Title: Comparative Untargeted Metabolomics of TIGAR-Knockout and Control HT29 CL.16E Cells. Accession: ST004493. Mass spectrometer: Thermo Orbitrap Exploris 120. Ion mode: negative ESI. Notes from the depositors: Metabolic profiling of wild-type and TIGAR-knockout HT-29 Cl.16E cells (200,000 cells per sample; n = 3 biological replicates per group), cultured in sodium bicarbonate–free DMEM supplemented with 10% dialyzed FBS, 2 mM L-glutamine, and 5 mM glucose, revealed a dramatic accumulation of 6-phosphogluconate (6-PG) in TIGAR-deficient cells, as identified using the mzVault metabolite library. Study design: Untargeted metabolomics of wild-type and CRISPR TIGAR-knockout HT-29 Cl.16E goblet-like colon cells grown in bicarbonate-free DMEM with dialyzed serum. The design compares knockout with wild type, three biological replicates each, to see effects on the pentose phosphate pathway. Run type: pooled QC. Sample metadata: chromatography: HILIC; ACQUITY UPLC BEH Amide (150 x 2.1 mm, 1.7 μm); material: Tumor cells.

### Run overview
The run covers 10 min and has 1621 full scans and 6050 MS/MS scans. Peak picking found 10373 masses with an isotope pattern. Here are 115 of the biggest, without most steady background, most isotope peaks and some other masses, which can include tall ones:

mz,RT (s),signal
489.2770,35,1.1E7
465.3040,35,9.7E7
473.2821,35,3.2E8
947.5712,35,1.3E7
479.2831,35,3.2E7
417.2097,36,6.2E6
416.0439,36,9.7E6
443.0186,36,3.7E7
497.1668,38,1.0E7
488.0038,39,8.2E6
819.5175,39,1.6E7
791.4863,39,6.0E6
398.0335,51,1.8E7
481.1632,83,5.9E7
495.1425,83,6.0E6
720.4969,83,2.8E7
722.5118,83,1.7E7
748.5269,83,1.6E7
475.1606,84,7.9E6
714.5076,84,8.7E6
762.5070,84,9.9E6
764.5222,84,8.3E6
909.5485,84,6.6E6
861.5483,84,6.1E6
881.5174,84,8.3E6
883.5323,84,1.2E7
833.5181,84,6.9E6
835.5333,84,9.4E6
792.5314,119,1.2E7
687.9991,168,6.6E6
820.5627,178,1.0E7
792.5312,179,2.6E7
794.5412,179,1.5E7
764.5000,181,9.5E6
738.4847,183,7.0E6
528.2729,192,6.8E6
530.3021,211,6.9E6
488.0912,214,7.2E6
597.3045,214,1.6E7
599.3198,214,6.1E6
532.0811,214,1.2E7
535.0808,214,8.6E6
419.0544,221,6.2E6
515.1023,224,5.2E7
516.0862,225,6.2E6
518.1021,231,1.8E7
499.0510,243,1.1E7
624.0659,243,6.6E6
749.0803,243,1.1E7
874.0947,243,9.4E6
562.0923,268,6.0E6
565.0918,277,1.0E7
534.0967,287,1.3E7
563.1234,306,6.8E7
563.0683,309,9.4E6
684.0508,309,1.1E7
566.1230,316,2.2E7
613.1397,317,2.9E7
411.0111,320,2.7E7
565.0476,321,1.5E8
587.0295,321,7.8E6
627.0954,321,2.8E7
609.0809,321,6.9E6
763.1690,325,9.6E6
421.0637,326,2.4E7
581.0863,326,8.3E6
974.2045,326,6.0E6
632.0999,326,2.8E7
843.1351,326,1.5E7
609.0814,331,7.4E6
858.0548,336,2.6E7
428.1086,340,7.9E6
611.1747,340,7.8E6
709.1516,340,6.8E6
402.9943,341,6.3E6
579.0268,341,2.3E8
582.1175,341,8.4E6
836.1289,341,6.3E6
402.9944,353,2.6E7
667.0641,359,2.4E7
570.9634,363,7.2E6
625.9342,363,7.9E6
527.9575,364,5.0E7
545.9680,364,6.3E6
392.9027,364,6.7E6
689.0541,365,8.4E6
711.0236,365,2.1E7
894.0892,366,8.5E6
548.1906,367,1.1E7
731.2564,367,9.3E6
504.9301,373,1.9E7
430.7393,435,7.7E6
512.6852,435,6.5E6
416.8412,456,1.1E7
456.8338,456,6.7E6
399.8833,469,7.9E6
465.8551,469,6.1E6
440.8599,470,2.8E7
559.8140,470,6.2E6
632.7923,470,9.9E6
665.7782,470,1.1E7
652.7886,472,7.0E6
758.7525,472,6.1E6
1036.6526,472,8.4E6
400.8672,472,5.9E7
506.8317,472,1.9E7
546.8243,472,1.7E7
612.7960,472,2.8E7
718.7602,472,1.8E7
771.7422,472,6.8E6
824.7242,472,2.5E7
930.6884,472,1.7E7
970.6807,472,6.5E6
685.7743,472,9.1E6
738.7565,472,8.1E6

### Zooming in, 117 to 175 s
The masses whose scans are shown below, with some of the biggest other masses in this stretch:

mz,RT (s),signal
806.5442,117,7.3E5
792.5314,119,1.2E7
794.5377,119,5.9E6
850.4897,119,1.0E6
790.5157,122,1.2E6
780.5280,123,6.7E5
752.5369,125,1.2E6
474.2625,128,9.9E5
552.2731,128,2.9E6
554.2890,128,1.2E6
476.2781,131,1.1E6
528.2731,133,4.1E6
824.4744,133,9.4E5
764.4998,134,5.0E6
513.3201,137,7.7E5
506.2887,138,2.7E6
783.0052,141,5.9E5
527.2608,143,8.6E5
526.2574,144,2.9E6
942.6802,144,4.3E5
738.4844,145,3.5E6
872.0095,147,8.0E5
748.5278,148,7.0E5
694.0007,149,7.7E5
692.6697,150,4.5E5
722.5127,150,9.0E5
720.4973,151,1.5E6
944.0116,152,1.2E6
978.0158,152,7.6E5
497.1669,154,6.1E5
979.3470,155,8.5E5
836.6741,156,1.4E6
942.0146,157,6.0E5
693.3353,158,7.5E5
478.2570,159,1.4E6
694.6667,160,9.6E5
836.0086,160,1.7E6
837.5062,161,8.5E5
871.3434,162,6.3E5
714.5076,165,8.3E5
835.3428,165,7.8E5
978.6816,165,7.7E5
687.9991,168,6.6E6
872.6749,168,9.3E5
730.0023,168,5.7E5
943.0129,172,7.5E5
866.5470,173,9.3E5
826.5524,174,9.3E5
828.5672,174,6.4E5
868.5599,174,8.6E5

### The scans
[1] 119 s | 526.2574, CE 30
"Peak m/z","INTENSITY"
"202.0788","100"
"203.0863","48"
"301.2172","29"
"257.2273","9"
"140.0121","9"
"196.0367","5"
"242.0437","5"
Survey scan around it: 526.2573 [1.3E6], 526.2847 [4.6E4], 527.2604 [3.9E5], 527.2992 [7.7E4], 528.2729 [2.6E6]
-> Likely formula C26H42NO8P ([M-H]-, ion C26H41NO8P-). Likely class: Glycerophospholipids.
Annotated peaks:
- m/z 301.2172 C20H29O2-
- m/z 257.2273 C19H29-
- m/z 242.0437 C6H13NO7P-
- m/z 140.0121 C2H7NO4P-
Candidates for C26H42NO8P [M-H]-, with the chance of each:
- CCC=CCC=CCC=CCC=CCC=CCCCC(=O)OC(COC=O)COP(=O)(O)OCCN (in silico) 0.09
- CCC=CCC=CCC=CCC=CCC=CCCCC(=O)OCC(COP(=O)(O)OCCN)OC=O (in silico) 0.07
- other 0.84

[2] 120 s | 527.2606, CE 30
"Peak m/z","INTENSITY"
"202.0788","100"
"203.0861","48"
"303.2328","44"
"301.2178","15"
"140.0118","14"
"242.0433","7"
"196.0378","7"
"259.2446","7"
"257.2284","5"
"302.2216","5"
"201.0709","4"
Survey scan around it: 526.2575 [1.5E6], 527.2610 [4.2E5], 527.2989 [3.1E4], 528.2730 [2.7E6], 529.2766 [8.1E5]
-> Likely formula C26H42NO8P ([M-H]-, ion C26H41NO8P-). Likely class: Glycerophospholipids. What was isolated is the M+1 isotope of that ion.

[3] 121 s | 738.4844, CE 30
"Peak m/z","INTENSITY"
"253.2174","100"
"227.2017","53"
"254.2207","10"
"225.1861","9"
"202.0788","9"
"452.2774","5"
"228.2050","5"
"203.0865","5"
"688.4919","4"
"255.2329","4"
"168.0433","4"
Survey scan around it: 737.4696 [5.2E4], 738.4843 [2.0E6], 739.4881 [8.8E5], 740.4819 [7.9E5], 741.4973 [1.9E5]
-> Likely formula C38H74NO8P ([M+Cl]-, ion C38H74ClNO8P-). Likely class: Glycerophospholipids.
Annotated peaks:
- m/z 255.2329 C16H31O2-
- m/z 253.2174 C16H29O2-
- m/z 227.2017 C14H27O2-
- m/z 225.1861 C14H25O2-

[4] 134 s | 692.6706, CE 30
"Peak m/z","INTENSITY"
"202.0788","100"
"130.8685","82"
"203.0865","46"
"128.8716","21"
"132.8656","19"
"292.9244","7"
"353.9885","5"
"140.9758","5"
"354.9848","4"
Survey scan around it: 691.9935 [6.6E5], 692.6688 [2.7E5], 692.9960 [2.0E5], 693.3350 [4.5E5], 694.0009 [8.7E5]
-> Reads as inorganic or metal-containing ion. The spectrum may be mixed.

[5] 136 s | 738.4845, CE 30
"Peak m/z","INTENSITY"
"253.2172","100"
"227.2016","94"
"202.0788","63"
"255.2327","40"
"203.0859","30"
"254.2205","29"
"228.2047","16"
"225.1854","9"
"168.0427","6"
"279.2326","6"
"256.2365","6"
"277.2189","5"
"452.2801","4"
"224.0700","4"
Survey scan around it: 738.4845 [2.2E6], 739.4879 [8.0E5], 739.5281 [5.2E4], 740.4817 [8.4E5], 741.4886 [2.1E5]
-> Likely formula C38H74NO8P ([M+Cl]-, ion C38H74ClNO8P-). Likely class: Glycerophospholipids.
Annotated peaks:
- m/z 279.2326 C18H31O2-
- m/z 255.2327 C16H31O2-
- m/z 253.2172 C16H29O2-
- m/z 227.2016 C14H27O2-
- m/z 225.1854 C14H25O2-

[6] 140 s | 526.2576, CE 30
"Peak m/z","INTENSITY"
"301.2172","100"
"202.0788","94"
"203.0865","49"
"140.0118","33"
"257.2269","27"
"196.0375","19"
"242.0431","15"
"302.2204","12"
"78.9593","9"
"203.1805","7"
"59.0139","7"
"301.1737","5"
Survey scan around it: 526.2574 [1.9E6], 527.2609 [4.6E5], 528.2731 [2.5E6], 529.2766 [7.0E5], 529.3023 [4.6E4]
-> Likely formula C26H42NO8P ([M-H]-, ion C26H41NO8P-). Likely class: Glycerophospholipids.
Annotated peaks:
- m/z 301.2172 C20H29O2-
- m/z 257.2269 C19H29-
- m/z 242.0431 C6H13NO7P-
- m/z 203.1805 C15H23-
- m/z 196.0375 C5H11NO5P-
- m/z 140.0118 C2H7NO4P-
- m/z 78.9593 O3P-
- m/z 59.0139 C2H3O2-
Candidates for C26H42NO8P [M-H]-, with the chance of each:
- CCC=CCC=CCC=CCC=CCC=CCCCC(=O)OC(COC=O)COP(=O)(O)OCCN (in silico) 0.09
- CCC=CCC=CCC=CCC=CCC=CCCCC(=O)OCC(COP(=O)(O)OCCN)OC=O (in silico) 0.07
- other 0.84

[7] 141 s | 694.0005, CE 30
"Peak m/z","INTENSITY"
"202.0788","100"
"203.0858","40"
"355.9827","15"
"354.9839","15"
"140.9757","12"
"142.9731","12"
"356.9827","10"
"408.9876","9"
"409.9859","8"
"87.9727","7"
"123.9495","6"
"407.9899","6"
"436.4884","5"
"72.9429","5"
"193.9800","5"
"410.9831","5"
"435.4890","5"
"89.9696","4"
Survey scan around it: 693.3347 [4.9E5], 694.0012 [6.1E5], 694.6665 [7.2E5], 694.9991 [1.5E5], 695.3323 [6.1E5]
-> Reads as inorganic or metal-containing ion. The spectrum may be mixed.

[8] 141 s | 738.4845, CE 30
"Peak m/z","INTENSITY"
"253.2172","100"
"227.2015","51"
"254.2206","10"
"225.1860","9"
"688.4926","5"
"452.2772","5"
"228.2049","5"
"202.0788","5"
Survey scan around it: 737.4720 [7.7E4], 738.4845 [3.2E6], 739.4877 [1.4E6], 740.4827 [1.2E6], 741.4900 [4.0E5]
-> Likely formula C38H74NO8P ([M+Cl]-, ion C38H74ClNO8P-). Likely class: Glycerophospholipids.
Annotated peaks:
- m/z 253.2172 C16H29O2-
- m/z 227.2015 C14H27O2-
- m/z 225.1860 C14H25O2-

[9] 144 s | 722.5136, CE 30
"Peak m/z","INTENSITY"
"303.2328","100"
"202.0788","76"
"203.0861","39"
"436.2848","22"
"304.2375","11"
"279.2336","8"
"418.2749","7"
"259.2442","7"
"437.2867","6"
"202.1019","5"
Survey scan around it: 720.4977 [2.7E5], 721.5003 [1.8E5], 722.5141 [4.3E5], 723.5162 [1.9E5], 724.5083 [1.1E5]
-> Likely formula C41H74NO7P ([M-H]-, ion C41H73NO7P-). Likely class: Glycerophospholipids.
Annotated peaks:
- m/z 436.2848 C21H43NO6P-
- m/z 303.2328 C20H31O2-
- m/z 279.2336 C18H31O2-

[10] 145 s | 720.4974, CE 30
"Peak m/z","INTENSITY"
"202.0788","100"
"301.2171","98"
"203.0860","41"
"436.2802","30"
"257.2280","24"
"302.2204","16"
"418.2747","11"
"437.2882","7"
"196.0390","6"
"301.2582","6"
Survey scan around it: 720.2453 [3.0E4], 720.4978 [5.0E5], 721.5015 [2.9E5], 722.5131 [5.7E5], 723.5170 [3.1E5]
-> Likely formula C41H72NO7P ([M-H]-, ion C41H71NO7P-). Likely class: Glycerophospholipids.
Annotated peaks:
- m/z 301.2171 C20H29O2-
- m/z 257.2280 C19H29-
- m/z 196.0390 C5H11NO5P-

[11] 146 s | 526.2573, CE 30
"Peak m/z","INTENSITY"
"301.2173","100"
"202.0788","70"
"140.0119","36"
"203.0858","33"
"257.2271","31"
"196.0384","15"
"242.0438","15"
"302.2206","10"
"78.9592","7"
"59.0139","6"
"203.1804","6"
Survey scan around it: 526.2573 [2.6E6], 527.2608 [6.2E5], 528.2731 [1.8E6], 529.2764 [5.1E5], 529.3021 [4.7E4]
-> Likely formula C26H42NO8P ([M-H]-, ion C26H41NO8P-). Likely class: Glycerophospholipids.
Annotated peaks:
- m/z 301.2173 C20H29O2-
- m/z 257.2271 C19H29-
- m/z 242.0438 C6H13NO7P-
- m/z 203.1804 C15H23-
- m/z 196.0384 C5H11NO5P-
- m/z 140.0119 C2H7NO4P-
- m/z 78.9592 O3P-
- m/z 59.0139 C2H3O2-
Candidates for C26H42NO8P [M-H]-, with the chance of each:
- CCC=CCC=CCC=CCC=CCC=CCCCC(=O)OC(COC=O)COP(=O)(O)OCCN (in silico) 0.09
- CCC=CCC=CCC=CCC=CCC=CCCCC(=O)OCC(COP(=O)(O)OCCN)OC=O (in silico) 0.07
- other 0.84

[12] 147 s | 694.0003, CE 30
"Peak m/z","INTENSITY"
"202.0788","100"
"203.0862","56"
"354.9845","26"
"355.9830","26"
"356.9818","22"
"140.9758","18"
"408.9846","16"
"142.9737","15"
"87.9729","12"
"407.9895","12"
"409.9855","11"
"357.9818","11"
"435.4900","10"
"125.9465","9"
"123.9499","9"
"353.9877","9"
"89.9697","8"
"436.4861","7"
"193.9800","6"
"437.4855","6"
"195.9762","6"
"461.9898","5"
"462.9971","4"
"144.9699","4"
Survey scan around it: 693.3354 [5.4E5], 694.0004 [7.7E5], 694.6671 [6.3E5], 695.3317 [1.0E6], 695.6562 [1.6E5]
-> Reads as inorganic or metal-containing ion. The spectrum may be mixed.

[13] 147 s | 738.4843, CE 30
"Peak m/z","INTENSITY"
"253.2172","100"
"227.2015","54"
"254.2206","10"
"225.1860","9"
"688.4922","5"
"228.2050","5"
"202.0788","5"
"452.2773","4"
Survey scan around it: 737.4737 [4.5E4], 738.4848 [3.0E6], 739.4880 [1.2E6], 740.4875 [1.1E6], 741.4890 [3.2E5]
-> Likely formula C38H74NO8P ([M+Cl]-, ion C38H74ClNO8P-). Likely class: Glycerophospholipids.
Annotated peaks:
- m/z 253.2172 C16H29O2-
- m/z 227.2015 C14H27O2-
- m/z 225.1860 C14H25O2-

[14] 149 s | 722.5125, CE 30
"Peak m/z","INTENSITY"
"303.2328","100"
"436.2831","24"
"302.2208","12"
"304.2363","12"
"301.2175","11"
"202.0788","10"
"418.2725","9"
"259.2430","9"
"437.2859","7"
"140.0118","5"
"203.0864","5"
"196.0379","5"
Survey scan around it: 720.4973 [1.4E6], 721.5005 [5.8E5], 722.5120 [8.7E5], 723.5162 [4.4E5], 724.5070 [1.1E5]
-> C41H74NO7P, [M-H]-: PE O-36:5 or an isomer (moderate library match). Compound class: ether phosphatidylethanolamine.
Annotated peaks:
- m/z 436.2831 C21H43NO6P-
- m/z 418.2725 C21H41NO5P-
- m/z 303.2328 C20H31O2-
- m/z 259.2430 C19H31-
- m/z 196.0379 C5H11NO5P-
- m/z 140.0118 C2H7NO4P-

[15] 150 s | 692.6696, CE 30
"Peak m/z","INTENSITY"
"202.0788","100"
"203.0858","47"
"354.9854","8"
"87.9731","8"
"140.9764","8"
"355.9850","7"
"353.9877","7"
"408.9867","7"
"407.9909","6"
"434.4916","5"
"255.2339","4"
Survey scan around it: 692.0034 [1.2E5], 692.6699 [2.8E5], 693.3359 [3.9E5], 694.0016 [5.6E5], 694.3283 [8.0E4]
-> Reads as inorganic or metal-containing ion. A better scan would help confirm this. The spectrum may be mixed.

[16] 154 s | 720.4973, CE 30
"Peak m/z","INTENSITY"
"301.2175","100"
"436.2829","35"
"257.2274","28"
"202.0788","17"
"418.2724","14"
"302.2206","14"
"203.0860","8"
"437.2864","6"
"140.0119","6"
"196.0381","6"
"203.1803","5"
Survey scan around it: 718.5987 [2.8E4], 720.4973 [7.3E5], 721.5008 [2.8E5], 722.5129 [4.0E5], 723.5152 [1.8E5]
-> Likely formula C41H72NO7P ([M-H]-, ion C41H71NO7P-). Likely class: Glycerophospholipids.
Annotated peaks:
- m/z 436.2829 C21H43NO6P-
- m/z 418.2724 C21H41NO5P-
- m/z 301.2175 C20H29O2-
- m/z 257.2274 C19H29-
- m/z 203.1803 C15H23-
- m/z 196.0381 C5H11NO5P-
- m/z 140.0119 C2H7NO4P-

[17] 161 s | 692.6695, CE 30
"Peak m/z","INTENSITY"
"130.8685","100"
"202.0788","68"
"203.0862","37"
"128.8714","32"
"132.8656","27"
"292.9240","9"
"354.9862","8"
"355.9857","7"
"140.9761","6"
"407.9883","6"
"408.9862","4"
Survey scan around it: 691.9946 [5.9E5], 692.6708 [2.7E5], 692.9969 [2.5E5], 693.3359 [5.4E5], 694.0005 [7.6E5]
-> Reads as inorganic or metal-containing ion. The spectrum may be mixed.

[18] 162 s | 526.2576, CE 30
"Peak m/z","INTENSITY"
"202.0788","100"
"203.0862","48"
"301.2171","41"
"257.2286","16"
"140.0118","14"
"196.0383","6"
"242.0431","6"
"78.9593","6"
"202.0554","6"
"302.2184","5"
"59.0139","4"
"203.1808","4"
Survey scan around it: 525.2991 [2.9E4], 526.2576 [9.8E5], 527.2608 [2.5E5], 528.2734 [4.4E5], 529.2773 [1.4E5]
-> Likely formula C26H42NO8P ([M-H]-, ion C26H41NO8P-). Likely class: Glycerophospholipids.
Annotated peaks:
- m/z 301.2171 C20H29O2-
- m/z 242.0431 C6H13NO7P-
- m/z 203.1808 C15H23-
- m/z 196.0383 C5H11NO5P-
- m/z 140.0118 C2H7NO4P-
- m/z 78.9593 O3P-
- m/z 59.0139 C2H3O2-
Candidates for C26H42NO8P [M-H]-, with the chance of each:
- CCC=CCC=CCC=CCC=CCC=CCCCC(=O)OC(COC=O)COP(=O)(O)OCCN (in silico) 0.09
- CCC=CCC=CCC=CCC=CCC=CCCCC(=O)OCC(COP(=O)(O)OCCN)OC=O (in silico) 0.07
- other 0.84

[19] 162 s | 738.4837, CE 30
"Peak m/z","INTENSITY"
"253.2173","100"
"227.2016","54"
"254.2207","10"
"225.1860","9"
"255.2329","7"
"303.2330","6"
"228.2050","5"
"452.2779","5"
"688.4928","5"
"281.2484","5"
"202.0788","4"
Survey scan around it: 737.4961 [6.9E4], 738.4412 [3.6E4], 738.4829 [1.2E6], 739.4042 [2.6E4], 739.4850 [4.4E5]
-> Likely formula C38H74NO8P ([M+Cl]-, ion C38H74ClNO8P-). Likely class: Glycerophospholipids.
Annotated peaks:
- m/z 303.2330 C20H31O2-
- m/z 281.2484 C18H33O2-
- m/z 255.2329 C16H31O2-
- m/z 253.2173 C16H29O2-
- m/z 227.2016 C14H27O2-
- m/z 225.1860 C14H25O2-

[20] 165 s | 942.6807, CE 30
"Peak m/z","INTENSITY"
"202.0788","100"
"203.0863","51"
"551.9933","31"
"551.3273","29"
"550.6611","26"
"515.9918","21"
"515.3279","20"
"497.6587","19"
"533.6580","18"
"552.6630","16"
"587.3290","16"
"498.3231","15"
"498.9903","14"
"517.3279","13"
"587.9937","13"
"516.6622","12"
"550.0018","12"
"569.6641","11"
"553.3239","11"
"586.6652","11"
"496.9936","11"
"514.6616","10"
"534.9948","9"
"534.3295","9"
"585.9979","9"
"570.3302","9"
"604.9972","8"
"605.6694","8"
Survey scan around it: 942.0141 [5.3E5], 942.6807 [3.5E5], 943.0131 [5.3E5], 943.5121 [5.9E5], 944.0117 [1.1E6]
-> Best ion formula, uncertain: C52H97NO11P-. The spectrum may be mixed.

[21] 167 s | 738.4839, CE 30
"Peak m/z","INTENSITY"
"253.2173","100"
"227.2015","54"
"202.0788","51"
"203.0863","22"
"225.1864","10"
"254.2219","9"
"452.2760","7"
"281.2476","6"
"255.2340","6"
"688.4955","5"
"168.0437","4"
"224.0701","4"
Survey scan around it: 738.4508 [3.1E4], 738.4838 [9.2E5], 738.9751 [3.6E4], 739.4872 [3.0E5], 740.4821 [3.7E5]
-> Likely formula C38H74NO8P ([M+Cl]-, ion C38H74ClNO8P-). Likely class: Glycerophospholipids.
Annotated peaks:
- m/z 281.2476 C18H33O2-
- m/z 253.2173 C16H29O2-
- m/z 227.2015 C14H27O2-
- m/z 225.1864 C14H25O2-

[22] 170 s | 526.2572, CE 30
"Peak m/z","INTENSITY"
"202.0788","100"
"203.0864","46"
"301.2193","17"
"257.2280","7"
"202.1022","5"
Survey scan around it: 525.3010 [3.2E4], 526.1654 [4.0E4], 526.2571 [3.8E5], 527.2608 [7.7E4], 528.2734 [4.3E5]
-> Likely formula C26H42NO8P ([M-H]-, ion C26H41NO8P-). Likely class: Glycerophospholipids. A better scan would help confirm this.
Annotated peaks:
- m/z 257.2280 C19H29-
Candidates for C26H42NO8P [M-H]-, with the chance of each:
- CCC=CCC=CCC=CCC=CCC=CCCCC(=O)OC(COC=O)COP(=O)(O)OCCN (in silico) 0.07
- CCC=CCC=CCC=CCC=CCC=CCCCC(=O)OCC(COP(=O)(O)OCCN)OC=O (in silico) 0.06
- other 0.87

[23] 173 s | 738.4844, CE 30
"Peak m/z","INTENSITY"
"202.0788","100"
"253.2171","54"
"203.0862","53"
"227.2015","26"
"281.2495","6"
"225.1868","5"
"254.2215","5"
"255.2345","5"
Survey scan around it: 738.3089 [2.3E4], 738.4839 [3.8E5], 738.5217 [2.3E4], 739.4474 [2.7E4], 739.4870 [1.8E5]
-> Likely formula C38H74NO8P ([M+Cl]-, ion C38H74ClNO8P-). Likely class: Glycerophospholipids.
Annotated peaks:
- m/z 281.2495 C18H33O2-
- m/z 253.2171 C16H29O2-
- m/z 227.2015 C14H27O2-
- m/z 225.1868 C14H25O2-

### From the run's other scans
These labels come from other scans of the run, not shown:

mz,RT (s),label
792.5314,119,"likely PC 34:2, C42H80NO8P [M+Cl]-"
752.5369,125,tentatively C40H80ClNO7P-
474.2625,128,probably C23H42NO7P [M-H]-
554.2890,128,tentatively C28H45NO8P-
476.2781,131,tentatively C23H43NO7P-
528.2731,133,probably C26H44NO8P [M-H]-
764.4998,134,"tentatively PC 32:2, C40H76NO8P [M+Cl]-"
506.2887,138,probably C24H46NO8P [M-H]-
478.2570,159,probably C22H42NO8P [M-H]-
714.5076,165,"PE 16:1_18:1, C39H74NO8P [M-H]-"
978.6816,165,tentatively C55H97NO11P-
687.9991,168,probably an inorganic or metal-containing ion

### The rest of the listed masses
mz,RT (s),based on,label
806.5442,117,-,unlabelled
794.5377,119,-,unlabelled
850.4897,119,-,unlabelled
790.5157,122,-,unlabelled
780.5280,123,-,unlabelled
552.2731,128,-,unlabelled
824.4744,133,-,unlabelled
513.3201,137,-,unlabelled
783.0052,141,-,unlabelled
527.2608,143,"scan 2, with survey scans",probably an isotope peak of 526.2574
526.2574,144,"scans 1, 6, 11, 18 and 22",probably C26H42NO8P [M-H]-
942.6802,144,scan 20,tentatively C52H97NO11P- (the spectrum may be mixed)
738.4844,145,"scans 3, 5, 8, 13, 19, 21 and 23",probably C38H74NO8P [M+Cl]-
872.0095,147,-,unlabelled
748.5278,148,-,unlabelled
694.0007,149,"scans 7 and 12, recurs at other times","probably an inorganic or metal-containing ion (perhaps background, or a peak's tail)"
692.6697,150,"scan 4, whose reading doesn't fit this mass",unlabelled
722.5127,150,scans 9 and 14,"tentatively PE O-36:5 or an isomer, C41H74NO7P [M-H]-"
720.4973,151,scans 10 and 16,probably C41H72NO7P [M-H]-
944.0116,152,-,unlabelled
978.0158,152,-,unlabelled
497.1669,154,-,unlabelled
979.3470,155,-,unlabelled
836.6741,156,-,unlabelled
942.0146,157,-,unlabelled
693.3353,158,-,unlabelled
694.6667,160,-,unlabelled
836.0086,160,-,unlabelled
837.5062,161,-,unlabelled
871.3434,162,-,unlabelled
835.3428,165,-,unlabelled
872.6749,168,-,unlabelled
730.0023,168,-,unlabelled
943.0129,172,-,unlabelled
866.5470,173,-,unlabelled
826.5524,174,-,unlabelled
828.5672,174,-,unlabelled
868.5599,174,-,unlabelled